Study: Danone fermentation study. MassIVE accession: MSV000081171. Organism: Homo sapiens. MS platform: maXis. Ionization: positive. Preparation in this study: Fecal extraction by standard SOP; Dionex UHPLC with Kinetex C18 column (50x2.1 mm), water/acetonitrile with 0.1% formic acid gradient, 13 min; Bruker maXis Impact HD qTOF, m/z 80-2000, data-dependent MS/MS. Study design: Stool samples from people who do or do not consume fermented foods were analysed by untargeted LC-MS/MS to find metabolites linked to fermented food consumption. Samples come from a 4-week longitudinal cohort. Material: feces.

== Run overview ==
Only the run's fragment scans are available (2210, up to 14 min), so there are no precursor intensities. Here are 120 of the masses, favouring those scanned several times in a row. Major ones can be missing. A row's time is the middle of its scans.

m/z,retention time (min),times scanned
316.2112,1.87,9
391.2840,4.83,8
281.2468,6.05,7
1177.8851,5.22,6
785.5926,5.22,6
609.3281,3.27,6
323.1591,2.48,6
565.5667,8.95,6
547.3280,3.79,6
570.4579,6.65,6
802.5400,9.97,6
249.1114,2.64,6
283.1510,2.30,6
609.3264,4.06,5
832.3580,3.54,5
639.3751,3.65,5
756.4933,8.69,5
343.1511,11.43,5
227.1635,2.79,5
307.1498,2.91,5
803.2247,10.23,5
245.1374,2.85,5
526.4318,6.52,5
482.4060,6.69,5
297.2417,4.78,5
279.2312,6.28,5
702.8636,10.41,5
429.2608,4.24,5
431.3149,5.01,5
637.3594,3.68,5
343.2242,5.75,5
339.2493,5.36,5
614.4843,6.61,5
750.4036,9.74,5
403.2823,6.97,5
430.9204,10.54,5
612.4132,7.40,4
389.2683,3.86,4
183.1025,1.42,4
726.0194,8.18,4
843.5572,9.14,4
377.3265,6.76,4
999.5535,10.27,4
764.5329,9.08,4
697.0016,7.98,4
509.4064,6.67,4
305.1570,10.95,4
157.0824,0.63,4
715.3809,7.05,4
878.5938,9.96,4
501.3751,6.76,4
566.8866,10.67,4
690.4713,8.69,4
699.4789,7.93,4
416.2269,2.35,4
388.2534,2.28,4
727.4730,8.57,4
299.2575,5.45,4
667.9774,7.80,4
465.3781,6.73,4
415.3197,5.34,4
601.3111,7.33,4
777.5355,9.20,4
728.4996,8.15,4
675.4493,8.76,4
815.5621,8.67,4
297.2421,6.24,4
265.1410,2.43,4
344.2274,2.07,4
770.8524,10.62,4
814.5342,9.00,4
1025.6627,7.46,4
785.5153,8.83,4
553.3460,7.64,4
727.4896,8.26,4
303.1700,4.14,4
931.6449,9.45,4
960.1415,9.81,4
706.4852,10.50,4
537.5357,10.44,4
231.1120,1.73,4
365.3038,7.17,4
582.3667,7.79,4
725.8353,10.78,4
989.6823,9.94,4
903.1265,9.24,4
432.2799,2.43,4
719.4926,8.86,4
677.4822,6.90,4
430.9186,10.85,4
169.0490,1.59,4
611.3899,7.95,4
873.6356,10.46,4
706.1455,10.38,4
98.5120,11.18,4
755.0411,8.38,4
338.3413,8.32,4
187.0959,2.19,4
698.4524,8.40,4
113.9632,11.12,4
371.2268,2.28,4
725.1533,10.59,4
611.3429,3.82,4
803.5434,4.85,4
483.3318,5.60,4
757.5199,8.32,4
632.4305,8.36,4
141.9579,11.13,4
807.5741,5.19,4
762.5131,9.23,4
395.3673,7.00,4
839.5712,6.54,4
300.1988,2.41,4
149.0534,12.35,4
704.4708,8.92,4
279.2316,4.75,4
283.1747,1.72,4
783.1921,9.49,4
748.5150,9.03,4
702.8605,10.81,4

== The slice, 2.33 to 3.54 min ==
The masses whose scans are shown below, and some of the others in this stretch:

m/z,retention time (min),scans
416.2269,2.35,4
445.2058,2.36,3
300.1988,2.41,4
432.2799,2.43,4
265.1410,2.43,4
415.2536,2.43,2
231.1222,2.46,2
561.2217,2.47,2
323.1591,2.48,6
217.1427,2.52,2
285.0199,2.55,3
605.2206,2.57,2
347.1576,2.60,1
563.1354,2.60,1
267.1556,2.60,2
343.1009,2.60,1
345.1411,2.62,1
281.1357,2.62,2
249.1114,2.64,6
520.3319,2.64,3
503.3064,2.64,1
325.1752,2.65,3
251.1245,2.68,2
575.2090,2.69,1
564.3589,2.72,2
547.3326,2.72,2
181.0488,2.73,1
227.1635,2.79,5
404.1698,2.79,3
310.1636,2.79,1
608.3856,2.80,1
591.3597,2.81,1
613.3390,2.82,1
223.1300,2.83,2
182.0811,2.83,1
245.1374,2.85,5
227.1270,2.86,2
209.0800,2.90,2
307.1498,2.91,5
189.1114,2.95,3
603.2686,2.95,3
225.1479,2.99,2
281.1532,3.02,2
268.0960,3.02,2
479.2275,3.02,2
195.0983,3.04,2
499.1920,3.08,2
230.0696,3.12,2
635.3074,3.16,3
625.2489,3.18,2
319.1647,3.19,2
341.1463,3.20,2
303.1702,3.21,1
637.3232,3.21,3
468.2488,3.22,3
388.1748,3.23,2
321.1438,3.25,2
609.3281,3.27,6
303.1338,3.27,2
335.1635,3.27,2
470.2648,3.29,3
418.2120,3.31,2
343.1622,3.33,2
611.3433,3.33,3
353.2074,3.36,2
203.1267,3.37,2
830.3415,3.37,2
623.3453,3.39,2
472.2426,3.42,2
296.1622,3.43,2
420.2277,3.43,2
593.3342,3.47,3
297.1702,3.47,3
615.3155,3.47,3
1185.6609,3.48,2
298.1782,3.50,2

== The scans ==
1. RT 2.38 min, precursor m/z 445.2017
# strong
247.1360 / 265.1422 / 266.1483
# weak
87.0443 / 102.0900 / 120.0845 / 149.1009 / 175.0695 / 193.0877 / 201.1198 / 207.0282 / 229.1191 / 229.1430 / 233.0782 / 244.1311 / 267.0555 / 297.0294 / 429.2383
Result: Small ions: 87.0443 C4H7O2+.

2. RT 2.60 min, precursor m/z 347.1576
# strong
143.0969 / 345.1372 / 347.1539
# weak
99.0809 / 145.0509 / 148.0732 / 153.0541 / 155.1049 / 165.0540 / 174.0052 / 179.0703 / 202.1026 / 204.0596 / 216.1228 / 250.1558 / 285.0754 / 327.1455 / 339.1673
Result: Small ions: 153.0541 C8H9O3+, 99.0809 C6H11O+.

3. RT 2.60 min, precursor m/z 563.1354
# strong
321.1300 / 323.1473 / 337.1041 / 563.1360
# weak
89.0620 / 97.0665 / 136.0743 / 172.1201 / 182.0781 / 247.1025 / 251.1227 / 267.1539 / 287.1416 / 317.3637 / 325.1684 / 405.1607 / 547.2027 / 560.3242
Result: Best ion formula, uncertain: C24H28NaO14+. A better scan would help confirm this.

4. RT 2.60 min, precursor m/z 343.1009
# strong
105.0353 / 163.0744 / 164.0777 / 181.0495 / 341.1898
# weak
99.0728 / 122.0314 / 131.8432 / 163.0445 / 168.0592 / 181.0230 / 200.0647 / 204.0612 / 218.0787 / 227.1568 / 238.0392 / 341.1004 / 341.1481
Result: Likely formula C15H20O10 ([M+H-H2O]+, ion C15H19O9+). A better scan would help confirm this.
Structure candidates for C15H20O10 [M+H-H2O]+, most likely first: COc1cc(C(=O)OCC2OC(O)C(O)C(O)C2O)cc(OC)c1O 0.42; Benzoic acid + 1O, 2MeO, O-Hex, COc1cc(C(=O)OC2OC(CO)C(O)C(O)C2O)cc(OC)c1O 0.08; COc1cc(C(=O)OC2C(O)OC(CO)C(O)C2O)cc(OC)c1O 0.04; COc1cc(C(=O)OCC(O)C(O)C(O)C(O)C=O)cc(OC)c1O (in silico) 0.03; other 0.43

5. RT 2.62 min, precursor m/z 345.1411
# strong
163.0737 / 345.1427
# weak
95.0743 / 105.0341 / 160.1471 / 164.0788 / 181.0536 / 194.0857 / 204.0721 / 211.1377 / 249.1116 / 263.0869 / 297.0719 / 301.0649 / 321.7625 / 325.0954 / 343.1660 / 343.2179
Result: Composition C16H22N2NaO5+; not identified further. This ion alone may not settle the call.

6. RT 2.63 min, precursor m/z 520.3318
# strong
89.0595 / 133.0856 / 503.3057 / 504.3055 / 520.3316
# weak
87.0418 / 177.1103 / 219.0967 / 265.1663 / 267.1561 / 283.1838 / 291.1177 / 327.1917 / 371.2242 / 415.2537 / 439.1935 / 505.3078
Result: Likely undecaethylene glycol, OCCOCCOCCOCCOCCOCCOCCOCCOCCOCCOCCO (C22H46O12, [M+NH4]+). Likely class: Organooxygen compounds.
Structure candidates for C22H46O12 [M+NH4]+, most likely first: undecaethylene glycol, OCCOCCOCCOCCOCCOCCOCCOCCOCCOCCOCCO 0.82; other 0.18

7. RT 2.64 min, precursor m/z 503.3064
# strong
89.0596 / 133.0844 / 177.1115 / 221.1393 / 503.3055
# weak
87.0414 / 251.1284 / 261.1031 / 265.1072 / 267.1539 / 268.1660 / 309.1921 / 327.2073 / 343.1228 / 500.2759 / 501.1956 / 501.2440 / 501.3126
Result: Comes out with scan 6, and together they fit one molecule, C22H46O12, as [M+NH4]+ there and [M+H]+ here. Likely undecaethylene glycol, OCCOCCOCCOCCOCCOCCOCCOCCOCCOCCOCCO (C22H46O12, [M+H]+). Likely class: Organooxygen compounds. A better scan would help confirm this.
Structure candidates for C22H46O12 [M+H]+, most likely first: undecaethylene glycol, OCCOCCOCCOCCOCCOCCOCCOCCOCCOCCOCCO 0.78; other 0.22

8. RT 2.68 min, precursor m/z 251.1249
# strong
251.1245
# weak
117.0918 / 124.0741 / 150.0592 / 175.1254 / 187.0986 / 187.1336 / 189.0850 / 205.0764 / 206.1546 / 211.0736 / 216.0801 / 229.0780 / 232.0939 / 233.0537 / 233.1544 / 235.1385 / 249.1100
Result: Best ion formula, uncertain: C12H20NaO4+.

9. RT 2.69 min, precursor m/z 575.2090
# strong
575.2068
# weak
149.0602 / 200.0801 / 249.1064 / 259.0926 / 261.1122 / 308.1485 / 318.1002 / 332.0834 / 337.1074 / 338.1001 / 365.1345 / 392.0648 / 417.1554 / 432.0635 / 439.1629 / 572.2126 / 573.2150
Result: Composition C27H36NaO12+; not identified further. A better scan would help confirm this.

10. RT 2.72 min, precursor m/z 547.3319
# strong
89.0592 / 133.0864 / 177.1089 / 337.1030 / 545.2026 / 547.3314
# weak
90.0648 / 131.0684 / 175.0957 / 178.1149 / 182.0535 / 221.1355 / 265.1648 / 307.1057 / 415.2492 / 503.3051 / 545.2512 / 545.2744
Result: Composition C24H51O13+; not identified further. A better scan would help confirm this.

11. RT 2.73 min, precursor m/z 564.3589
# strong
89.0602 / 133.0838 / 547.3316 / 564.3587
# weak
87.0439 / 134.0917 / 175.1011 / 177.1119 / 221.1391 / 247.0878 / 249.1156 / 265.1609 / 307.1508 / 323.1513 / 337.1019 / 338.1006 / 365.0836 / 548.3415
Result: Likely dodecaethylene glycol, OCCOCCOCCOCCOCCOCCOCCOCCOCCOCCOCCOCCO (C24H50O13, [M+NH4]+). Likely class: Organooxygen compounds.
Structure candidates for C24H50O13 [M+NH4]+, most likely first: dodecaethylene glycol, OCCOCCOCCOCCOCCOCCOCCOCCOCCOCCOCCOCCO 0.81; other 0.19

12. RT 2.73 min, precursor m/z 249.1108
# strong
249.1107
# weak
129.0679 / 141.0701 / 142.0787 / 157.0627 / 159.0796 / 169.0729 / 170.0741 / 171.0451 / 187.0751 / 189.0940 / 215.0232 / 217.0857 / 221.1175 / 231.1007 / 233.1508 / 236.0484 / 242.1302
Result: Composition C14H17O4+; not identified further. A better scan would help confirm this.

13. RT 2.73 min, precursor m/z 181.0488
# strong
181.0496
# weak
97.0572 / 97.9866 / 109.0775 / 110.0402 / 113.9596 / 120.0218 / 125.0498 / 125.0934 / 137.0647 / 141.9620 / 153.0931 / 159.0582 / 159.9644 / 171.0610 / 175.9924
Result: Best ion formula, uncertain: C9H9O4+. A better scan would help confirm this.

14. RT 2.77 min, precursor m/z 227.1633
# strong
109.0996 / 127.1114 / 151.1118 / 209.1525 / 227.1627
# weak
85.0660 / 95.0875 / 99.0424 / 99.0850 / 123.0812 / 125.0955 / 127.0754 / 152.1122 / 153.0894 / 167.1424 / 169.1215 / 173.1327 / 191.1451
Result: Likely formula C13H22O3 ([M+H]+, ion C13H23O3+).
Structure candidates for C13H22O3 [M+H]+, most likely first: 6,6-dimethyl-2,5,10-undecanetrione, CC(=O)CCCC(C)(C)C(=O)CCC(C)=O 0.19; other 0.81

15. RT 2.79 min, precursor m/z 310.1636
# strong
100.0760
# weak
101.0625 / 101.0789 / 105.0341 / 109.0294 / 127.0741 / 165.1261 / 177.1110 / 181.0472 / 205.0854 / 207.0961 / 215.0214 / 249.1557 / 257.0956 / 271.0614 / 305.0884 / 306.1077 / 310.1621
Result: Formula candidates: C16H24NO5+, score 0.22. Small ions: 100.0760 C5H10NO+.

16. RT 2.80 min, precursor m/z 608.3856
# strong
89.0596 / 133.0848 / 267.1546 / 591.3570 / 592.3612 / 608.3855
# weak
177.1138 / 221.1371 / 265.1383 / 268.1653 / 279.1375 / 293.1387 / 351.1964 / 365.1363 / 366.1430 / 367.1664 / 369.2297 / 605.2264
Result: Composition C26H58NO14+; not identified further. Likely class: Organooxygen compounds.

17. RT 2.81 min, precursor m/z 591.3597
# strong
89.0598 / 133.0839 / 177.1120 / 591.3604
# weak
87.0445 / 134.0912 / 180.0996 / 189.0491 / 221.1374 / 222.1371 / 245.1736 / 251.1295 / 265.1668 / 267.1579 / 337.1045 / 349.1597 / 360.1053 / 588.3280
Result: Small ions: 89.0598 C4H9O2+, 87.0445 C4H7O2+. Commonly read as 89.0598 (polyethylene glycol unit), though other structures fit.

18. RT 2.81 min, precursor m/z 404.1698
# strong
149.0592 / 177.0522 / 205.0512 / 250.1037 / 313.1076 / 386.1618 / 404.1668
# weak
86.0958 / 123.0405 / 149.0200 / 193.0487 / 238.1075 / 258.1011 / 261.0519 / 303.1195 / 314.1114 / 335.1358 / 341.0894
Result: Best ion formula, uncertain: C21H26NO7+.
Structure candidates for C21H25NO7 [M+H]+, most likely first: Cc1c(CC(=O)NCC2(CC(=O)O)CCCCC2)c(=O)oc2c(O)c(O)ccc12 0.10; other 0.90

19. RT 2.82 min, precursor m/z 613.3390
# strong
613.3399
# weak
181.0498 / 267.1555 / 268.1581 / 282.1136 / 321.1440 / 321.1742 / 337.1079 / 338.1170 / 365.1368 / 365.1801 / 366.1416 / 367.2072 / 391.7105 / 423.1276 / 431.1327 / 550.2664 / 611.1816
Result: Composition C26H54NaO14+; not identified further. This ion alone may not settle the call.

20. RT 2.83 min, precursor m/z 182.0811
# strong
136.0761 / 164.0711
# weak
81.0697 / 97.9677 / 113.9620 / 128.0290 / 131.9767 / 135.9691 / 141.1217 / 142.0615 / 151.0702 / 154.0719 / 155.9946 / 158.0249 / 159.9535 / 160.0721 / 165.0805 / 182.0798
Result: Composition C9H12NO3+; not identified further. A better scan would help confirm this.

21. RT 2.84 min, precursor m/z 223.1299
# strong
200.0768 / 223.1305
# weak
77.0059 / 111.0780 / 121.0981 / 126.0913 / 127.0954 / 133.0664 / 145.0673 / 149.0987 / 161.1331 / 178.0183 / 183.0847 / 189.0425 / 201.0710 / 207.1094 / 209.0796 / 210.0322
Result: Best ion formula, uncertain: C11H20NaO3+. A better scan would help confirm this.

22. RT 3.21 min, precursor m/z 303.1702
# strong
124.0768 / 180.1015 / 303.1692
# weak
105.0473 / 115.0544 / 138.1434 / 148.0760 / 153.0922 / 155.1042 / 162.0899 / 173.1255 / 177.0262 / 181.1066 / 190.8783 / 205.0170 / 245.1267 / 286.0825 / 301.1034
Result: Best ion formula, uncertain: C17H23N2O3+. May be an in-source fragment.

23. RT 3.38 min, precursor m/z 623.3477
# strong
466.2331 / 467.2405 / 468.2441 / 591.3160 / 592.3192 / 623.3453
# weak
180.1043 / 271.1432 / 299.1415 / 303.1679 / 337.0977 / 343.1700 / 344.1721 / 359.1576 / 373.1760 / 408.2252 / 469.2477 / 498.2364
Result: Best ion formula, uncertain: C34H47N4O7+.

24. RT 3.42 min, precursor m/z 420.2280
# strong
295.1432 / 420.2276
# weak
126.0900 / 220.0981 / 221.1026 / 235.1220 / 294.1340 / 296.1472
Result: Best ion formula, uncertain: C25H30N3O3+.

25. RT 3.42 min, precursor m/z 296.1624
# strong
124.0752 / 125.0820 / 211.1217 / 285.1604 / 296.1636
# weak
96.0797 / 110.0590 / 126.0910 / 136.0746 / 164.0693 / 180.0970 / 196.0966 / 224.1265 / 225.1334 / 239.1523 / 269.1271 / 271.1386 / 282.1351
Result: Best ion formula, uncertain: C19H22NO2+. A better scan would help confirm this.

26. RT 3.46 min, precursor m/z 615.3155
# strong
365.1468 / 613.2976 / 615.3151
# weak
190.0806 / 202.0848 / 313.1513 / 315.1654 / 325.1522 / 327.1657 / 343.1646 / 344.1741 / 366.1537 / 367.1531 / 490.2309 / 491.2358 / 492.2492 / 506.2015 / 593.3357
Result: Composition C33H44N4NaO6+; not identified further. Likely class: Tetrapyrroles and derivatives.

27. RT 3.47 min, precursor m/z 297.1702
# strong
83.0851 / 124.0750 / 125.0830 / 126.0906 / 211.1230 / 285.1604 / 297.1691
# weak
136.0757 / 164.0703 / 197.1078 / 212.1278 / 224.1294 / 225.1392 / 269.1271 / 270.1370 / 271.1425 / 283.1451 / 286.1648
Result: Small ions: 136.0757 C8H10NO+, 83.0851 C6H11+.

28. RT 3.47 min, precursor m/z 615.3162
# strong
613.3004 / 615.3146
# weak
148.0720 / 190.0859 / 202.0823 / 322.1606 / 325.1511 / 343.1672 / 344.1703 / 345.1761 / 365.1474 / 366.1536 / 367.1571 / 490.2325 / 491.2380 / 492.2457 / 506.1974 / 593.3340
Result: Composition C33H44N4NaO6+; not identified further. Likely class: Tetrapyrroles and derivatives.

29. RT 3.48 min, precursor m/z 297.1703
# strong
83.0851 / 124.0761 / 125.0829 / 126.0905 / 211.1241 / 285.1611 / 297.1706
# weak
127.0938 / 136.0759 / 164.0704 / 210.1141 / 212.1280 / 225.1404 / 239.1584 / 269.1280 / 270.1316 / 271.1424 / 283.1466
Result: Formula candidates: C17H21N4O+, score 0.19. Small ions: 136.0759 C8H10NO+, 83.0851 C6H11+.

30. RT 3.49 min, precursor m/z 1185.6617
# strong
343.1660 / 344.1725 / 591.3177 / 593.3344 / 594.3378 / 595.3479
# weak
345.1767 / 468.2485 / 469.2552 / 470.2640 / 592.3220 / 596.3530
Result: Composition C66H89N8O12+; not identified further. This ion alone may not settle the call. Much of the strong signal is not assigned to this ion.

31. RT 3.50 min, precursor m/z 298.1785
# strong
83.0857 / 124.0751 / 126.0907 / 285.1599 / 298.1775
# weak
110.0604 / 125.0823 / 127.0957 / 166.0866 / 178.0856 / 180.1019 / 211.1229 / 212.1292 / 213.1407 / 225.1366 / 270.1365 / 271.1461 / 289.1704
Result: Best ion formula, uncertain: C17H25NNaO2+. A better scan would help confirm this.
Structure candidates for C17H25NO2 [M+Na]+, most likely first: Menthyl anthranilate, CC1CCC(C(C)C)C(OC(=O)c2ccccc2N)C1 0.13; other 0.87

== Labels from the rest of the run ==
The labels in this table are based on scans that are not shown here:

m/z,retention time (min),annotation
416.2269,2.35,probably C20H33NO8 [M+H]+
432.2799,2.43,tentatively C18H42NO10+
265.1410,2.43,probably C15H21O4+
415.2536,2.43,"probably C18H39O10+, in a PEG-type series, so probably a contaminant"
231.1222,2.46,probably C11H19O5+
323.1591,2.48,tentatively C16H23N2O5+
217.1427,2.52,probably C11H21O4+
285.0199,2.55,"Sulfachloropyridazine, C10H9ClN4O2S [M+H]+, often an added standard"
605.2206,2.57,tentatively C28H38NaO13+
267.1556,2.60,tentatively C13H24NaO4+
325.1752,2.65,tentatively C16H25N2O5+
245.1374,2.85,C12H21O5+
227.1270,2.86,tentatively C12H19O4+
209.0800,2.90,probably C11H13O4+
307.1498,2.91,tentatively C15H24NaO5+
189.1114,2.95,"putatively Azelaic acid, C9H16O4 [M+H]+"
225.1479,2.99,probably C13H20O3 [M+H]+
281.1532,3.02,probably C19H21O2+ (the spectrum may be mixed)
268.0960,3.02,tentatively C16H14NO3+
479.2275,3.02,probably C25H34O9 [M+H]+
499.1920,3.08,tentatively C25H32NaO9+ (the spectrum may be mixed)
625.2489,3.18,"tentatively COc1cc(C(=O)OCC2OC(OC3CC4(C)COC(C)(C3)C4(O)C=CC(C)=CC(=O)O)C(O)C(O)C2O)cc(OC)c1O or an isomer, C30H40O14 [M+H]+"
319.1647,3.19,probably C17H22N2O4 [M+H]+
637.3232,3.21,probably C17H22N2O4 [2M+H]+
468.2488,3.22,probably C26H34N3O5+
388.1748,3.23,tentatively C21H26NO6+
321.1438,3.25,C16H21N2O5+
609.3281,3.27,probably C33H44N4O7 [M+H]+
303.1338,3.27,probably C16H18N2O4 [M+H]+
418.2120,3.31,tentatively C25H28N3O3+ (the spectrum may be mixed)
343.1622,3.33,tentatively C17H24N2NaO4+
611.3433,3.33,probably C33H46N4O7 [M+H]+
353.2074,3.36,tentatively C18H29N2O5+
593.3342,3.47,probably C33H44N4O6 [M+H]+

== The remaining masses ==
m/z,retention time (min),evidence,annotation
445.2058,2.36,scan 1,no label
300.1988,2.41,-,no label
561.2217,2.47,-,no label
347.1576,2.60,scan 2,no label
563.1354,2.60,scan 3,tentatively C24H28NaO14+
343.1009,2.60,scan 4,probably C15H20O10 [M+H-H2O]+
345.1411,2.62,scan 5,probably C16H22N2NaO5+
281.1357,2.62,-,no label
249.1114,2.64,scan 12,probably C14H17O4+
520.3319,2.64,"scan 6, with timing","probably [M+NH4]+ of the molecule that gives 503.3064 (likely undecaethylene glycol), usually a lab contaminant"
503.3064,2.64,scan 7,"likely undecaethylene glycol, C22H46O12 [M+H]+, usually a lab contaminant"
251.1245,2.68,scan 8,tentatively C12H20NaO4+
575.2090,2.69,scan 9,probably C27H36NaO12+
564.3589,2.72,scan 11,"likely dodecaethylene glycol, C24H50O13 [M+NH4]+, usually a lab contaminant"
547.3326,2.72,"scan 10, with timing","probably [M+H]+ of the molecule that gives 564.3589 (likely dodecaethylene glycol), usually a lab contaminant"
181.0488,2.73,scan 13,tentatively C9H9O4+
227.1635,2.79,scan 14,probably C13H22O3 [M+H]+
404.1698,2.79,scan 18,tentatively C21H26NO7+
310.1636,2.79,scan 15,no label
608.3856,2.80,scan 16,C26H58NO14+
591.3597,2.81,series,"likely a PEG-type polymer or detergent, in a series with steps of C2H4O"
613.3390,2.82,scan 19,probably C26H54NaO14+
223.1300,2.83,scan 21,tentatively C11H20NaO3+
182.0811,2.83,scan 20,probably C9H12NO3+
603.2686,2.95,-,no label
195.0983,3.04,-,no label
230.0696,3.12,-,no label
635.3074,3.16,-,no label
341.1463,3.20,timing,probably [M+Na]+ of the molecule that gives 319.1647 (C17H22N2O4)
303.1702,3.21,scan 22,tentatively C17H23N2O3+
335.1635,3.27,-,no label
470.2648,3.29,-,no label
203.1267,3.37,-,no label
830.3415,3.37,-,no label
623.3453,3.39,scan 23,tentatively C34H47N4O7+
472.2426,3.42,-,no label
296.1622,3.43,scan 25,tentatively C19H22NO2+
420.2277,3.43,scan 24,tentatively C25H30N3O3+
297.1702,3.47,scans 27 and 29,no label
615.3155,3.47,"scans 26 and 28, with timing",probably [M+Na]+ of the molecule that gives 593.3342 (C33H44N4O6)
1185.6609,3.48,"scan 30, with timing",probably [2M+H]+ of the molecule that gives 593.3342 (C33H44N4O6)
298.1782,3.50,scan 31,tentatively C17H25NNaO2+

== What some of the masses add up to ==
- At 2.64 min, 2 masses probably come from one molecule, likely undecaethylene glycol (C22H46O12), usually a lab contaminant: 503.3064 [M+H]+ and 520.3319 [M+NH4]+.
- At 2.72 min, 2 masses probably come from one molecule, likely dodecaethylene glycol (C24H50O13), usually a lab contaminant: 564.3589 [M+NH4]+ and 547.3326 [M+H]+.
- At 3.19 min, 2 masses probably come from one molecule, C17H22N2O4: 319.1647 [M+H]+ and 341.1463 [M+Na]+.
- At 3.47 min, 3 masses probably come from one molecule, C33H44N4O6: 593.3342 [M+H]+, 615.3155 [M+Na]+ and 1185.6609 [2M+H]+.